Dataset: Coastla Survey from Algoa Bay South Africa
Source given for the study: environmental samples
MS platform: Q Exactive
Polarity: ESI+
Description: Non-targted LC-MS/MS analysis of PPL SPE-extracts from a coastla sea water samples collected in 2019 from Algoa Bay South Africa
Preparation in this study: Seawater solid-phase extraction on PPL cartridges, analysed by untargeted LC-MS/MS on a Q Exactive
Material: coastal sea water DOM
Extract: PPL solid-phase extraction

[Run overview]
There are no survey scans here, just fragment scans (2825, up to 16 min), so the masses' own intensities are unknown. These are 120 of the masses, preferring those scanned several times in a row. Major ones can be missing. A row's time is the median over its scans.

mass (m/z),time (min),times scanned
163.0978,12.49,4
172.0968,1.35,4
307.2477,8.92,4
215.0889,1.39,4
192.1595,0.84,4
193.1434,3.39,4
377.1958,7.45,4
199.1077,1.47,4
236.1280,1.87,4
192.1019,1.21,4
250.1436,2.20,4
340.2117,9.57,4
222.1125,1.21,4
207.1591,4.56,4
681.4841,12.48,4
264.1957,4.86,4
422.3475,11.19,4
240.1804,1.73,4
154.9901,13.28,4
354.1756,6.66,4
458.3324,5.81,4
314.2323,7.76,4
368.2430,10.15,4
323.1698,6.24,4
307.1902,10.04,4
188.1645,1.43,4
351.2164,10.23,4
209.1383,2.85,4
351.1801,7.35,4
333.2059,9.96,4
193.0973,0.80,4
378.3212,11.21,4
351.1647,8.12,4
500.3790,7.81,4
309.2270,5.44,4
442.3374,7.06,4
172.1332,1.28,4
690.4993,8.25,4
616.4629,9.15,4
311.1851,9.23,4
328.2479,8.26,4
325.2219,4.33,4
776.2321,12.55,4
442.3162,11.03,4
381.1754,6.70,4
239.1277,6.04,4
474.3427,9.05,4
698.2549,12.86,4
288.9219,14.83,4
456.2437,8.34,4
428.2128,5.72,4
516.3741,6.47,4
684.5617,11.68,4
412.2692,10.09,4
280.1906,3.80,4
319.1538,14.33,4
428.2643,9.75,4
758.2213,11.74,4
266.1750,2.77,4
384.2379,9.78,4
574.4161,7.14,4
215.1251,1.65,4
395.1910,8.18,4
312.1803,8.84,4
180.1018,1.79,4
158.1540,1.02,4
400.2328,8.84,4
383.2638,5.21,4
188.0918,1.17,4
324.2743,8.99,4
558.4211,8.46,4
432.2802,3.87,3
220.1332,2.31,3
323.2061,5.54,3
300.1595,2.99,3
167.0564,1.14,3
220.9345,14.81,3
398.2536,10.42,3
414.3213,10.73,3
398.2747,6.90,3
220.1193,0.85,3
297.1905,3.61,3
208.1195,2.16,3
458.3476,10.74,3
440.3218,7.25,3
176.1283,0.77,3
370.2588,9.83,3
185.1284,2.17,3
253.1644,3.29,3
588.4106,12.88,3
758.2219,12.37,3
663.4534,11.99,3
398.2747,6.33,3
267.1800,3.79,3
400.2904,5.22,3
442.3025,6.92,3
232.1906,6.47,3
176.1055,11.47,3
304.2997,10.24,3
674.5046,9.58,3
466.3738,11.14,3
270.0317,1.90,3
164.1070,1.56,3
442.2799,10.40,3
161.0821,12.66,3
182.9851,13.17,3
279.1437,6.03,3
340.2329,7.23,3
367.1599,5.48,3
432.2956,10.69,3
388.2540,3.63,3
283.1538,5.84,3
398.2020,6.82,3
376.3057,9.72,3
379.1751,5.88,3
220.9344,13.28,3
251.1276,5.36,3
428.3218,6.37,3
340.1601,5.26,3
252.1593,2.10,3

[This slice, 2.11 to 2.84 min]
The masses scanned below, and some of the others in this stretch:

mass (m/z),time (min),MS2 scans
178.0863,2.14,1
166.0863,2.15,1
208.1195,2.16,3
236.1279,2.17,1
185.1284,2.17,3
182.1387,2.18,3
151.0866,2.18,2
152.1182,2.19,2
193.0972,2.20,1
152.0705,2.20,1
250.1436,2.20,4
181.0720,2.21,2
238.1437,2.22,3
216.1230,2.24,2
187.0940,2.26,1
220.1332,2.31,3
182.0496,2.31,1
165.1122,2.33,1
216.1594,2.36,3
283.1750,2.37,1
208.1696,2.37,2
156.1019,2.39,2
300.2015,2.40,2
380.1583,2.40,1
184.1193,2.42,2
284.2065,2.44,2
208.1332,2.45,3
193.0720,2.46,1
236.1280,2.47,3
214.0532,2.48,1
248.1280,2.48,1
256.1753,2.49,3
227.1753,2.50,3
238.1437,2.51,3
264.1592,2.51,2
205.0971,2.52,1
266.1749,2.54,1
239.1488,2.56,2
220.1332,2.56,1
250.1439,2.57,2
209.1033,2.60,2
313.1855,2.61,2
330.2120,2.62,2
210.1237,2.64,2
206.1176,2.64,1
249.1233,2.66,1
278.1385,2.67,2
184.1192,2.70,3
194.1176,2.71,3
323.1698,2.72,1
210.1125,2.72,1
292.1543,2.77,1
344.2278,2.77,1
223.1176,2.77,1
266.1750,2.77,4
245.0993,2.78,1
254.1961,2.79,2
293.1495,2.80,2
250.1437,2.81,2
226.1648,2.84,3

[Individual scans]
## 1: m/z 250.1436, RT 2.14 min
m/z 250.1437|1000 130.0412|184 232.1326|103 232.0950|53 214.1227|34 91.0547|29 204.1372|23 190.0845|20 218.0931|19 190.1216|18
Composition C14H20NO3+; not identified further. (p = 0.99).
Peak formulas, by exact mass:
- 91.0547: C7H7+
- 130.0412: C9H6O+•
- 214.1227: C14H16NO+ loss of 2 H2O
- 218.0931: C13H14O3+•
- 232.1326: C14H18NO2+ loss of H2O
- 250.1437: C14H20NO3+ (precursor)

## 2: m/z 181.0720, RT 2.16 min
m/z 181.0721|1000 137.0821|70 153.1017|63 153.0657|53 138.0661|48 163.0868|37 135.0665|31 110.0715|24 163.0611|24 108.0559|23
Likely formula C7H8N4O2 ([M+H]+, ion C7H9N4O2+).

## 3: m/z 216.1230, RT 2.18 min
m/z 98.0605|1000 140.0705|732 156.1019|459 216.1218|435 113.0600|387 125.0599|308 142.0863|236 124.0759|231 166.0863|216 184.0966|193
Composition C10H18NO4+; not identified further. (p = 1.00).
Peak formulas, by exact mass:
- 98.0605: C5H8NO+
- 113.0600: C6H9O2+
- 124.0759: C7H10NO+ loss of C3H8O3
- 125.0599: C7H9O2+ loss of C3H9NO2
- 140.0705: C7H10NO2+ loss of C3H8O2
- 142.0863: C7H12NO2+ loss of C3H6O2
- 156.1019: C8H14NO2+ loss of C2H4O2
- 166.0863: C9H12NO2+
- 184.0966: C9H14NO3+ loss of CH4O
- 216.1218: C10H18NO4+ (precursor)

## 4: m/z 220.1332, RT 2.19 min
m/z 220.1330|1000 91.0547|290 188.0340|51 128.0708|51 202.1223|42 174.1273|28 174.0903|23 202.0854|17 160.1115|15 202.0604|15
Composition C13H18NO2+; not identified further. (p = 1.00).
Peak formulas, by exact mass:
- 91.0547: C7H7+
- 128.0708: C6H10NO2+ loss of C7H8
- 160.1115: C11H14N+ loss of C2H4O2
- 174.1273: C12H16N+ loss of CH2O2
- 202.1223: C13H16NO+ loss of H2O
- 220.1330: C13H18NO2+ (precursor)

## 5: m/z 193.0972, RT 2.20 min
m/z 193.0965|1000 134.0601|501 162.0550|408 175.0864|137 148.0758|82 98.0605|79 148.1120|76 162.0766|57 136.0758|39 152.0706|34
Composition C10H13N2O2+; not identified further. (p = 1.00).
Peak formulas, by exact mass:
- 98.0605: C5H8NO+ loss of C5H5NO
- 134.0601: C8H8NO+ loss of C2H5NO
- 136.0758: C8H10NO+ loss of C2H3NO
- 148.0758: C9H10NO+ loss of CH3NO
- 152.0706: C8H10NO2+ loss of C2H3N
- 162.0550: C9H8NO2+ loss of CH5N
- 175.0864: C10H11N2O+ loss of H2O
- 193.0965: C10H13N2O2+ (precursor)

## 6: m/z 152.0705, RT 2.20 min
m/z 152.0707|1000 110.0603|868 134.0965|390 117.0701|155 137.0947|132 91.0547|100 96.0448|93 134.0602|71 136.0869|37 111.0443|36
Tentatively Acetaminophen, CC(=O)Nc1ccc(O)cc1 (C8H9NO2, [M+H]+). (p = 0.69).
Peak formulas, by exact mass:
- 91.0547: C7H7+ loss of CH3NO2
- 96.0448: C5H6NO+ loss of C3H4O
- 110.0603: C6H8NO+ loss of C2H2O
- 111.0443: C6H7O2+ loss of C2H3N
- 134.0602: C8H8NO+ loss of H2O
- 152.0707: C8H10NO2+ (precursor)
Ranked candidates for C8H9NO2 [M+H]+:
- 69% Acetaminophen, CC(=O)Nc1ccc(O)cc1
- 31% none of these

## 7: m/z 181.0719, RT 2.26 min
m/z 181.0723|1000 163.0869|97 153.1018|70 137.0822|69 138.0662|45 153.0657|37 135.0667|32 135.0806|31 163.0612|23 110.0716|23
Likely formula C7H8N4O2 ([M+H]+, ion C7H9N4O2+).

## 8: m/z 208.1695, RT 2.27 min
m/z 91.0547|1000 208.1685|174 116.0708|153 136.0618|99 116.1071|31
Tentative composition C13H22NO+. (p = 0.83). Class: Benzene and substituted derivatives.
Peak formulas, by exact mass:
- 91.0547: C7H7+
- 208.1685: C13H22NO+ (precursor)

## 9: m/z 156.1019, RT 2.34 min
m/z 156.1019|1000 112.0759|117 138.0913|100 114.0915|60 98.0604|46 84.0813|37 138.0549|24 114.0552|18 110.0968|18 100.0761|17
Composition C8H14NO2+; not identified further. (p = 0.99).
Peak formulas, by exact mass:
- 84.0813: C5H10N+ loss of C3H4O2
- 98.0604: C5H8NO+ loss of C3H6O
- 100.0761: C5H10NO+ loss of C3H4O
- 110.0968: C7H12N+ loss of CH2O2
- 112.0759: C6H10NO+ loss of C2H4O
- 114.0552: C5H8NO2+ loss of C3H6
- 114.0915: C6H12NO+ loss of C2H2O
- 138.0913: C8H12NO+ loss of H2O
- 156.1019: C8H14NO2+ (precursor)

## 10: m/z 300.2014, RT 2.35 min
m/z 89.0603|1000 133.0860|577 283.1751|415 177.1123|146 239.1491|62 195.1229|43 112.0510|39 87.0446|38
C12H26O7, seen as [M+NH4]+; assigned to Hexaethylene glycol, OCCOCCOCCOCCOCCOCCO. (p = 0.95). Class: Organooxygen compounds.
Peak formulas, by exact mass:
- 89.0603: C4H9O2+ (piece *CCOCCO)
- 195.1229: C8H19O5+ (piece *OCCOCCOCCOCCO)
- 239.1491: C10H23O6+ (piece *OCCOCCOCCOCCOCCO)
- 283.1751: C12H27O7+ loss of NH3
Ranked candidates for C12H26O7 [M+NH4]+:
- 95% Hexaethylene glycol, OCCOCCOCCOCCOCCOCCO
- 5% none of these

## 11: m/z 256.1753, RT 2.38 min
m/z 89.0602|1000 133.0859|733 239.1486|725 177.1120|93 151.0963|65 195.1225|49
C10H22O6, seen as [M+NH4]+; assigned to pentaethylene glycol, OCCOCCOCCOCCOCCO. (p = 0.91). Class: Organooxygen compounds.
Peak formulas, by exact mass:
- 89.0602: C4H9O2+ (piece *CCOCCO)
- 151.0963: C6H15O4+ (piece *OCCOCCOCCO)
- 177.1120: C8H17O4+ (piece *CCOCCOCCOCCO)
- 195.1225: C8H19O5+ (piece *OCCOCCOCCOCCO)
- 239.1486: C10H23O6+ loss of NH3
Ranked candidates for C10H22O6 [M+NH4]+:
- 91% pentaethylene glycol, OCCOCCOCCOCCOCCO
- 9% none of these

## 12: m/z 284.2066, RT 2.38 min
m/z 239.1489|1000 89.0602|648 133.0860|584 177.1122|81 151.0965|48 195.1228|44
Tentatively 3,6,9,12,15-Pentaoxaheptadecan-1-ol, CCOCCOCCOCCOCCOCCO (C12H26O6, [M+NH4]+). (p = 0.55). Class: Organooxygen compounds.
Peak formulas, by exact mass:
- 89.0602: C4H9O2+
- 151.0965: C6H15O4+
- 195.1228: C8H19O5+ loss of C4H11NO
- 239.1489: C10H23O6+ loss of C2H7N
Ranked candidates for C12H26O6 [M+NH4]+:
- 55% 3,6,9,12,15-Pentaoxaheptadecan-1-ol, CCOCCOCCOCCOCCOCCO
- 45% none of these

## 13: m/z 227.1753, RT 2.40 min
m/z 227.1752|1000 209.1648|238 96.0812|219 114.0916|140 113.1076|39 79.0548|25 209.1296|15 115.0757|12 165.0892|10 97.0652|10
Composition C12H23N2O2+; not identified further. (p = 1.00).
Peak formulas, by exact mass:
- 79.0548: C6H7+
- 96.0812: C6H10N+
- 97.0652: C6H9O+
- 113.1076: C6H13N2+
- 114.0916: C6H12NO+
- 115.0757: C6H11O2+
- 209.1648: C12H21N2O+ loss of H2O
- 227.1752: C12H23N2O2+ (precursor)

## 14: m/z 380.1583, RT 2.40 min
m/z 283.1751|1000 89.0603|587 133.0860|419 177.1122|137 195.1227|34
Tentatively O=S(=O)(O)OCCOCCOCCOCCOCCOCCO (C12H26O10S, [M+NH4]+). (p = 0.63). Class: Organic sulfuric acids and derivatives.
Peak formulas, by exact mass:
- 89.0603: C4H9O2+
- 177.1122: C8H17O4+
- 283.1751: C12H27O7+ loss of H3NO3S
Ranked candidates for C12H26O10S [M+NH4]+:
- 63% O=S(=O)(O)OCCOCCOCCOCCOCCOCCO
- 37% none of these

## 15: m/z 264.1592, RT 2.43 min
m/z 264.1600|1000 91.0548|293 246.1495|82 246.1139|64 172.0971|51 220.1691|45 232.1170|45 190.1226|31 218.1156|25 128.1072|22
Likely formula C15H21NO3 ([M+H]+, ion C15H22NO3+). (p = 0.85).
Peak formulas, by exact mass:
- 91.0548: C7H7+
- 128.1072: C7H14NO+
- 172.0971: C8H14NO3+ loss of C7H8
- 190.1226: C12H16NO+ loss of C3H6O2
- 220.1691: C14H22NO+ loss of CO2
- 246.1495: C15H20NO2+ loss of H2O
- 264.1600: C15H22NO3+ (precursor)

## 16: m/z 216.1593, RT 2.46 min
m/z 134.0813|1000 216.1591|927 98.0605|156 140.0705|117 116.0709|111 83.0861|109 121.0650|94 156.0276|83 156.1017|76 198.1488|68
Likely formula C11H21NO3 ([M+H]+, ion C11H22NO3+). (p = 0.97).
Peak formulas, by exact mass:
- 83.0861: C6H11+
- 98.0605: C5H8NO+
- 116.0709: C5H10NO2+
- 121.0650: C8H9O+
- 134.0813: C5H12NO3+ loss of C6H10
- 156.1017: C8H14NO2+ loss of C3H8O
- 198.1488: C11H20NO2+ loss of H2O
- 216.1591: C11H22NO3+ (precursor)

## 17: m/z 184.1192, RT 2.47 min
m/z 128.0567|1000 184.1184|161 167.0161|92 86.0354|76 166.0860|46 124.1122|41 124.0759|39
Likely Simazine-2-hydroxy, CCNc1nc(O)nc(NCC)n1 or a close isomer (C7H13N5O, [M+H]+). (p = 0.77). Class: Triazines. This scan alone may not settle the call.
Ranked candidates for C7H13N5O [M+H]+:
- 48% Simazine-2-hydroxy, CCNc1nc(O)nc(NCC)n1
- 52% none of these

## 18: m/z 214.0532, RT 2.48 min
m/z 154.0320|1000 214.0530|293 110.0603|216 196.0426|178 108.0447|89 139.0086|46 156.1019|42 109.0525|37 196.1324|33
Tentatively N-(4-hydroxy-3-methylsulfinylphenyl)acetamide, CC(=O)Nc1ccc(O)c(S(C)=O)c1 (C9H11NO3S, [M+H]+). (p = 0.65).
Peak formulas, by exact mass:
- 108.0447: C6H6NO+
- 110.0603: C6H8NO+
- 154.0320: C7H8NOS+ loss of C2H4O2
- 196.0426: C9H10NO2S+ loss of H2O
- 214.0530: C9H12NO3S+ (precursor)
Ranked candidates for C9H11NO3S [M+H]+:
- 65% N-(4-hydroxy-3-methylsulfinylphenyl)acetamide, CC(=O)Nc1ccc(O)c(S(C)=O)c1
- 35% none of these

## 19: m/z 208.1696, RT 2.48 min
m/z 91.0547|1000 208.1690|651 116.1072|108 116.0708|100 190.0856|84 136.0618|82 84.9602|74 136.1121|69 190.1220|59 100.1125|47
Tentative composition C13H22NO+. (p = 0.81). Class: Benzene and substituted derivatives. This scan alone may not settle the call.
Peak formulas, by exact mass:
- 91.0547: C7H7+
- 100.1125: C6H14N+
- 116.1072: C6H14NO+ loss of C7H8
- 136.1121: C9H14N+ loss of C4H8O
- 208.1690: C13H22NO+ (precursor)

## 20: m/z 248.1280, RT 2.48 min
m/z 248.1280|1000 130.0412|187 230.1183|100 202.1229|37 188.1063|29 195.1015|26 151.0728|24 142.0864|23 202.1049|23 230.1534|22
Composition C14H18NO3+; not identified further. (p = 0.98).
Peak formulas, by exact mass:
- 130.0412: C9H6O+•
- 142.0864: C7H12NO2+
- 188.1063: C12H14NO+ loss of C2H4O2
- 195.1015: C11H15O3+ loss of C3H3N
- 202.1229: C13H16NO+ loss of CH2O2
- 230.1183: C14H16NO2+ loss of H2O
- 248.1280: C14H18NO3+ (precursor)

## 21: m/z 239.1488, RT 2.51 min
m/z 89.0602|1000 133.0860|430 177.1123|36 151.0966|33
Elutes with scan 11, and the two masses fit one molecule, C10H22O6, as [M+NH4]+ there and [M+H]+ here. So this ion is probably C10H23O6+.
Peak formulas, by exact mass:
- 89.0602: C4H9O2+

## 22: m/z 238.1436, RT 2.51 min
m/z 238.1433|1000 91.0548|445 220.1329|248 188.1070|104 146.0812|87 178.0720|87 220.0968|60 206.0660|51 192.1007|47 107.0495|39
Likely formula C13H19NO3 ([M+H]+, ion C13H20NO3+). (p = 0.97).
Peak formulas, by exact mass:
- 91.0548: C7H7+
- 107.0495: C7H7O+
- 146.0812: C6H12NO3+ loss of C7H8
- 188.1070: C12H14NO+
- 220.1329: C13H18NO2+ loss of H2O
- 238.1433: C13H20NO3+ (precursor)

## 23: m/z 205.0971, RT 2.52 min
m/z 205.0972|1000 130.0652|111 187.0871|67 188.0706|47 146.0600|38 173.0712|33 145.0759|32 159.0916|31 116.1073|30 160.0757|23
Likely formula C11H12N2O2 ([M+H]+, ion C11H13N2O2+). (p = 0.83).
Peak formulas, by exact mass:
- 130.0652: C9H8N+ loss of C2H5NO2
- 145.0759: C9H9N2+ loss of C2H4O2
- 146.0600: C9H8NO+ loss of C2H5NO
- 159.0916: C10H11N2+ loss of CH2O2
- 160.0757: C10H10NO+ loss of CH3NO
- 173.0712: C10H9N2O+ loss of CH4O
- 187.0871: C11H11N2O+ loss of H2O
- 188.0706: C11H10NO2+ loss of NH3
- 205.0972: C11H13N2O2+ (precursor)
Ranked candidates for C11H12N2O2 [M+H]+:
- 8% 2-hydroxy-N-(1H-indol-3-ylmethyl)acetamide, O=C(CO)NCc1c[nH]c2ccccc12
- 3% 2-(1H-indol-3-ylmethylamino)acetic acid, O=C(O)CNCc1c[nH]c2ccccc12
- 89% none of these

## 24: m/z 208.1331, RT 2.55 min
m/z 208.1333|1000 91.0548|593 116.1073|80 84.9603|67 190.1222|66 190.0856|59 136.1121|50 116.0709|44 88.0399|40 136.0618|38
Composition C12H18NO2+; not identified further. (p = 1.00).
Peak formulas, by exact mass:
- 88.0399: C3H6NO2+
- 91.0548: C7H7+
- 116.0709: C5H10NO2+ loss of C7H8
- 116.1073: C6H14NO+ loss of C6H4O
- 136.1121: C9H14N+ loss of C3H4O2
- 190.1222: C12H16NO+ loss of H2O
- 208.1333: C12H18NO2+ (precursor)

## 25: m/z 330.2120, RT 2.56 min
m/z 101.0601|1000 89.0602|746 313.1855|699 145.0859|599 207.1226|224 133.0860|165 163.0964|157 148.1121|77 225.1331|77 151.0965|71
Likely formula C13H28O8 ([M+NH4]+, ion C13H32NO8+). (p = 0.99). Class: Glycerolipids.
Peak formulas, by exact mass:
- 89.0602: C4H9O2+
- 101.0601: C5H9O2+
- 145.0859: C7H13O3+
- 151.0965: C6H15O4+
- 163.0964: C7H15O4+
- 225.1331: C9H21O6+
- 313.1855: C13H29O8+ loss of NH3
Ranked candidates for C13H28O8 [M+NH4]+:
- 7% OCCOCCOCCOCC(O)COCCOCCO (in silico)
- 4% OCCOCCOCCOCCOCC(O)COCCO (in silico)
- 3% pentaerythritol ethoxylate (3/4 EO/OH), OCCOCC(COCCO)(COCCO)COCCO
- 86% none of these

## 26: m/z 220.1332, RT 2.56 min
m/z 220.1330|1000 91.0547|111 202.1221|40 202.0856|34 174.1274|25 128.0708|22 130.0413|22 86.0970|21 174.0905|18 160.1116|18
Comes out with scan 22, and the two masses fit one molecule, C13H19NO3, as [M+H]+ there and [M+H-H2O]+ here. So this ion is probably C13H18NO2+.
Peak formulas, by exact mass:
- 86.0970: C5H12N+
- 91.0547: C7H7+
- 128.0708: C6H10NO2+ loss of C7H8
- 130.0413: C9H6O+•
- 160.1116: C11H14N+ loss of C2H4O2
- 174.0905: C11H12NO+ loss of C2H6O
- 174.1274: C12H16N+ loss of CH2O2
- 202.1221: C13H16NO+ loss of H2O
- 220.1330: C13H18NO2+ (precursor)

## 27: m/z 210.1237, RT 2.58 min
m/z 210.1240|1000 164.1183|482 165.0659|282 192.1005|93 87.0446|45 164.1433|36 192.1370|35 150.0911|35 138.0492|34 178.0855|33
Likely formula C10H15N3O2 ([M+H]+, ion C10H16N3O2+). (p = 0.97). Class: Carboxylic acids and derivatives.
Peak formulas, by exact mass:
- 87.0446: C4H7O2+
- 150.0911: C9H12NO+ loss of CH4N2O
- 164.1183: C9H14N3+ loss of CH2O2
- 165.0659: C8H9N2O2+ loss of C2H7N
- 210.1240: C10H16N3O2+ (precursor)

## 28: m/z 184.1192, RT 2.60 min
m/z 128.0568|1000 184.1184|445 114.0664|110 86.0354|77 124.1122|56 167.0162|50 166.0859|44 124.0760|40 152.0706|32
Likely formula C7H13N5O ([M+H]+, ion C7H14N5O+). (p = 0.95). Class: Triazines.
Peak formulas, by exact mass:
- 114.0664: C4H8N3O+ loss of C3H6N2
- 184.1184: C7H14N5O+ (precursor)
Ranked candidates for C7H13N5O [M+H]+:
- 29% Terbutylazine-desethyl-2-hydroxy, CC(C)(C)Nc1nc(N)nc(O)n1
- 71% none of these

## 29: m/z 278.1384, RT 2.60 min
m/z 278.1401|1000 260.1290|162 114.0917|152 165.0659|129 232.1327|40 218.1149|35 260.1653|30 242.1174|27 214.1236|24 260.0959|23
Composition C15H20NO4+; not identified further. (p = 0.98).
Peak formulas, by exact mass:
- 114.0917: C6H12NO+
- 214.1236: C14H16NO+ loss of CH2O2 + H2O
- 232.1327: C14H18NO2+ loss of CH2O2
- 242.1174: C15H16NO2+ loss of 2 H2O
- 260.1290: C15H18NO3+ loss of H2O
- 278.1401: C15H20NO4+ (precursor)

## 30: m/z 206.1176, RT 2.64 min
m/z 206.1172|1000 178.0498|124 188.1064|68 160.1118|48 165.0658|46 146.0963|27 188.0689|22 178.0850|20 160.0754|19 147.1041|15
Composition C12H16NO2+; not identified further.

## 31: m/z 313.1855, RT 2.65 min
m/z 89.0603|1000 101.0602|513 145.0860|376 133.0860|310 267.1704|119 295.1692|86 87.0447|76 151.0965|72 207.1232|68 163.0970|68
Appears at about the same time as scan 25, and the two masses fit one molecule, C13H28O8, as [M+NH4]+ there and [M+H]+ here. From this scan alone: Small ions: 163.0970 C7H15O4+, 151.0965 C6H15O4+, 101.0602 C5H9O2+. No confident formula. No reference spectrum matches.

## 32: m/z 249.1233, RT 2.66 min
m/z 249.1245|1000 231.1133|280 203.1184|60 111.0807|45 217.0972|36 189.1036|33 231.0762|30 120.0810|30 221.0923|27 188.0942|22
Composition C13H17N2O3+; not identified further. This scan alone may not settle the call. (p = 0.97).
Peak formulas, by exact mass:
- 111.0807: C7H11O+
- 120.0810: C8H10N+
- 203.1184: C12H15N2O+ loss of CH2O2
- 217.0972: C12H13N2O2+ loss of CH4O
- 221.0923: C11H13N2O3+ loss of C2H4
- 231.1133: C13H15N2O2+ loss of H2O
- 249.1245: C13H17N2O3+ (precursor)

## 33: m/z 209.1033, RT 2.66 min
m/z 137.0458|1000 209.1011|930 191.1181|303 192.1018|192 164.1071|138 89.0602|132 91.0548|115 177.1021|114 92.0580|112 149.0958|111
Tentative composition C9H13N4O2+. (p = 0.75).
Peak formulas, by exact mass:
- 91.0548: C7H7+
- 137.0458: C5H5N4O+ loss of C4H8O
- 149.0958: C8H11N3+•
- 209.1011: C9H13N4O2+ (precursor)

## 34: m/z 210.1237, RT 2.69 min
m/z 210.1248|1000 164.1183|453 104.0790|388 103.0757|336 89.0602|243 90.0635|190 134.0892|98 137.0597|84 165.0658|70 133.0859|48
Tentative composition C10H16N3O2+. (p = 0.66). Class: Carboxylic acids and derivatives.
Peak formulas, by exact mass:
- 103.0757: C5H11O2+
- 137.0597: C8H9O2+ loss of C2H7N3
- 164.1183: C9H14N3+ loss of CH2O2
- 165.0658: C8H9N2O2+ loss of C2H7N
- 210.1248: C10H16N3O2+ (precursor)

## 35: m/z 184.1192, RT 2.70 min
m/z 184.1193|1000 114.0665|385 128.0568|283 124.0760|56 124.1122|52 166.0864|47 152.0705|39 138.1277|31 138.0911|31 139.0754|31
Tentatively Simazine-2-hydroxy, CCNc1nc(O)nc(NCC)n1 (C7H13N5O, [M+H]+). (p = 0.52). Class: Triazines.
Peak formulas, by exact mass:
- 114.0665: C4H8N3O+ loss of C3H6N2
- 184.1193: C7H14N5O+ (precursor)
Ranked candidates for C7H13N5O [M+H]+:
- 52% Simazine-2-hydroxy, CCNc1nc(O)nc(NCC)n1
- 48% none of these

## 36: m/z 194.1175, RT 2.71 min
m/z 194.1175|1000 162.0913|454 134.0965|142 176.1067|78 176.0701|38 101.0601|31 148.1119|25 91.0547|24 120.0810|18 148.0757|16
Likely formula C11H15NO2 ([M+H]+, ion C11H16NO2+). (p = 0.89).
Peak formulas, by exact mass:
- 91.0547: C7H7+
- 101.0601: C5H9O2+ loss of C6H7N
- 134.0965: C9H12N+ loss of C2H4O2
- 148.1119: C10H14N+ loss of CH2O2
- 162.0913: C10H12NO+ loss of CH4O
- 176.1067: C11H14NO+ loss of H2O
- 194.1175: C11H16NO2+ (precursor)

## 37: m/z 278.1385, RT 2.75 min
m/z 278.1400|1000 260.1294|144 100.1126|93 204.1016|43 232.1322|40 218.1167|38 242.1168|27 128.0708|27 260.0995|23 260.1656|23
Likely formula C15H19NO4 ([M+H]+, ion C15H20NO4+).

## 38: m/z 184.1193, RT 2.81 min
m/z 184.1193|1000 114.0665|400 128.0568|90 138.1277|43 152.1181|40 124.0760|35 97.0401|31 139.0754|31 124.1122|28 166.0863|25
Tentatively Simazine-2-hydroxy, CCNc1nc(O)nc(NCC)n1 (C7H13N5O, [M+H]+). (p = 0.53).
Peak formulas, by exact mass:
- 97.0401: C4H5N2O+ loss of C3H9N3
- 114.0665: C4H8N3O+ loss of C3H6N2
- 184.1193: C7H14N5O+ (precursor)
Ranked candidates for C7H13N5O [M+H]+:
- 53% Simazine-2-hydroxy, CCNc1nc(O)nc(NCC)n1
- 47% none of these

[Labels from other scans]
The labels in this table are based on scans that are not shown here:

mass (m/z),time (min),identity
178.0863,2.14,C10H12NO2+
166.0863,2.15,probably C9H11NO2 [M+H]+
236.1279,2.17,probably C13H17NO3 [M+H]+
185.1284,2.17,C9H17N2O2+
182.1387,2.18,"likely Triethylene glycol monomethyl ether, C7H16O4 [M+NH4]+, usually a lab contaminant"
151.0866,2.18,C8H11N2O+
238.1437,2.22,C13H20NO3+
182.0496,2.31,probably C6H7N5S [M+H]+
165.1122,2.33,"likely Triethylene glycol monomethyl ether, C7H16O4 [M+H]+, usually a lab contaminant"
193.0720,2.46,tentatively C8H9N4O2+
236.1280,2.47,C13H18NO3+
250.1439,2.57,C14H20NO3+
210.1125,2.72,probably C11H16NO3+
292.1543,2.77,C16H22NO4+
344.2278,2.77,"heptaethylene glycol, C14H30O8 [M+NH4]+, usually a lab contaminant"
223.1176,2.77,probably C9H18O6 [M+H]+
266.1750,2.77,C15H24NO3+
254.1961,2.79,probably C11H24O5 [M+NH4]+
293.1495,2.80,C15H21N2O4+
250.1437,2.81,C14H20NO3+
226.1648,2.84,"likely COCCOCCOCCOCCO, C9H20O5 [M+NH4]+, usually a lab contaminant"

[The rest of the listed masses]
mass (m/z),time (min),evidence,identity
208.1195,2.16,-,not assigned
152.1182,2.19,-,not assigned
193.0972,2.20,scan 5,C10H13N2O2+
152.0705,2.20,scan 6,"tentatively Acetaminophen, C8H9NO2 [M+H]+"
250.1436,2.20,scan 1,C14H20NO3+
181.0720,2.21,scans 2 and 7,probably C7H8N4O2 [M+H]+
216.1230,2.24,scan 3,C10H18NO4+
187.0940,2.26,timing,"probably [M+Na]+ of the molecule that gives 165.1122 (likely Triethylene glycol monomethyl ether), usually a lab contaminant"
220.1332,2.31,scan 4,C13H18NO2+
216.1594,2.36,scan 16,probably C11H21NO3 [M+H]+
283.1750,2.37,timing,"probably [M+H]+ of the molecule that gives 300.2015 (Hexaethylene glycol), usually a lab contaminant"
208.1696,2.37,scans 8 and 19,tentatively C13H22NO+
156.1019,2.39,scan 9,C8H14NO2+
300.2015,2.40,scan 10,"Hexaethylene glycol, C12H26O7 [M+NH4]+, usually a lab contaminant"
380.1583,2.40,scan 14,"tentatively O=S(=O)(O)OCCOCCOCCOCCOCCOCCO, C12H26O10S [M+NH4]+, usually a lab contaminant"
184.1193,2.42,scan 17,"likely Simazine-2-hydroxy or an isomer, C7H13N5O [M+H]+"
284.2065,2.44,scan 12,"tentatively 3,6,9,12,15-Pentaoxaheptadecan-1-ol, C12H26O6 [M+NH4]+, usually a lab contaminant"
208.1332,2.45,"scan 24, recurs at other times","C12H18NO2+ (perhaps background, or a peak's tail)"
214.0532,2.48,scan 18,"tentatively N-(4-hydroxy-3-methylsulfinylphenyl)acetamide, C9H11NO3S [M+H]+"
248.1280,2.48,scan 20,C14H18NO3+
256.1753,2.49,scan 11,"pentaethylene glycol, C10H22O6 [M+NH4]+, usually a lab contaminant"
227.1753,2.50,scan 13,C12H23N2O2+
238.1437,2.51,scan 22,probably C13H19NO3 [M+H]+
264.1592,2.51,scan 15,probably C15H21NO3 [M+H]+
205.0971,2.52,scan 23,probably C11H12N2O2 [M+H]+
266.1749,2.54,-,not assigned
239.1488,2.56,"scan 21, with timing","probably [M+H]+ of the molecule that gives 256.1753 (pentaethylene glycol), usually a lab contaminant"
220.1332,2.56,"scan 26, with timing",probably [M+H-H2O]+ of the molecule that gives 238.1437 (C13H19NO3)
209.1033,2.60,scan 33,tentatively C9H13N4O2+
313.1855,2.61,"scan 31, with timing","probably [M+H]+ of the molecule that gives 330.2120 (C13H28O8), in a PEG-type series, so probably a contaminant"
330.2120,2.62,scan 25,"probably C13H28O8 [M+NH4]+, in a PEG-type series, so probably a contaminant"
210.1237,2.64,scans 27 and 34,probably C10H15N3O2 [M+H]+
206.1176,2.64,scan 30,probably C12H16NO2+
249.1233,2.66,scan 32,probably C13H17N2O3+
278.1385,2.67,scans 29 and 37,probably C15H19NO4 [M+H]+
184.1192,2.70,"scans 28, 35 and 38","tentatively Simazine-2-hydroxy, C7H13N5O [M+H]+"
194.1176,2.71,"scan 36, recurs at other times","probably C11H15NO2 [M+H]+ (perhaps background, or a peak's tail)"
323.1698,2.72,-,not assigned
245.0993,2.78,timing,probably [M+Na]+ of the molecule that gives 223.1176 (C9H18O6)

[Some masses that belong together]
- At 2.33 min, 2 masses probably come from one molecule, likely Triethylene glycol monomethyl ether (C7H16O4), usually a lab contaminant: 165.1122 [M+H]+ and 187.0940 [M+Na]+.
- At 2.40 min, 2 masses probably come from one molecule, Hexaethylene glycol (C12H26O7), usually a lab contaminant: 300.2015 [M+NH4]+ and 283.1750 [M+H]+.
- At 2.49 min, 2 masses probably come from one molecule, pentaethylene glycol (C10H22O6), usually a lab contaminant: 256.1753 [M+NH4]+ and 239.1488 [M+H]+.
- At 2.51 min, 2 masses probably come from one molecule, C13H19NO3: 238.1437 [M+H]+ and 220.1332 [M+H-H2O]+.
- At 2.62 min, 2 masses probably come from one molecule, C13H28O8, in a PEG-type series, so probably a contaminant: 330.2120 [M+NH4]+ and 313.1855 [M+H]+.
- At 2.77 min, 2 masses probably come from one molecule, C9H18O6: 223.1176 [M+H]+ and 245.0993 [M+Na]+.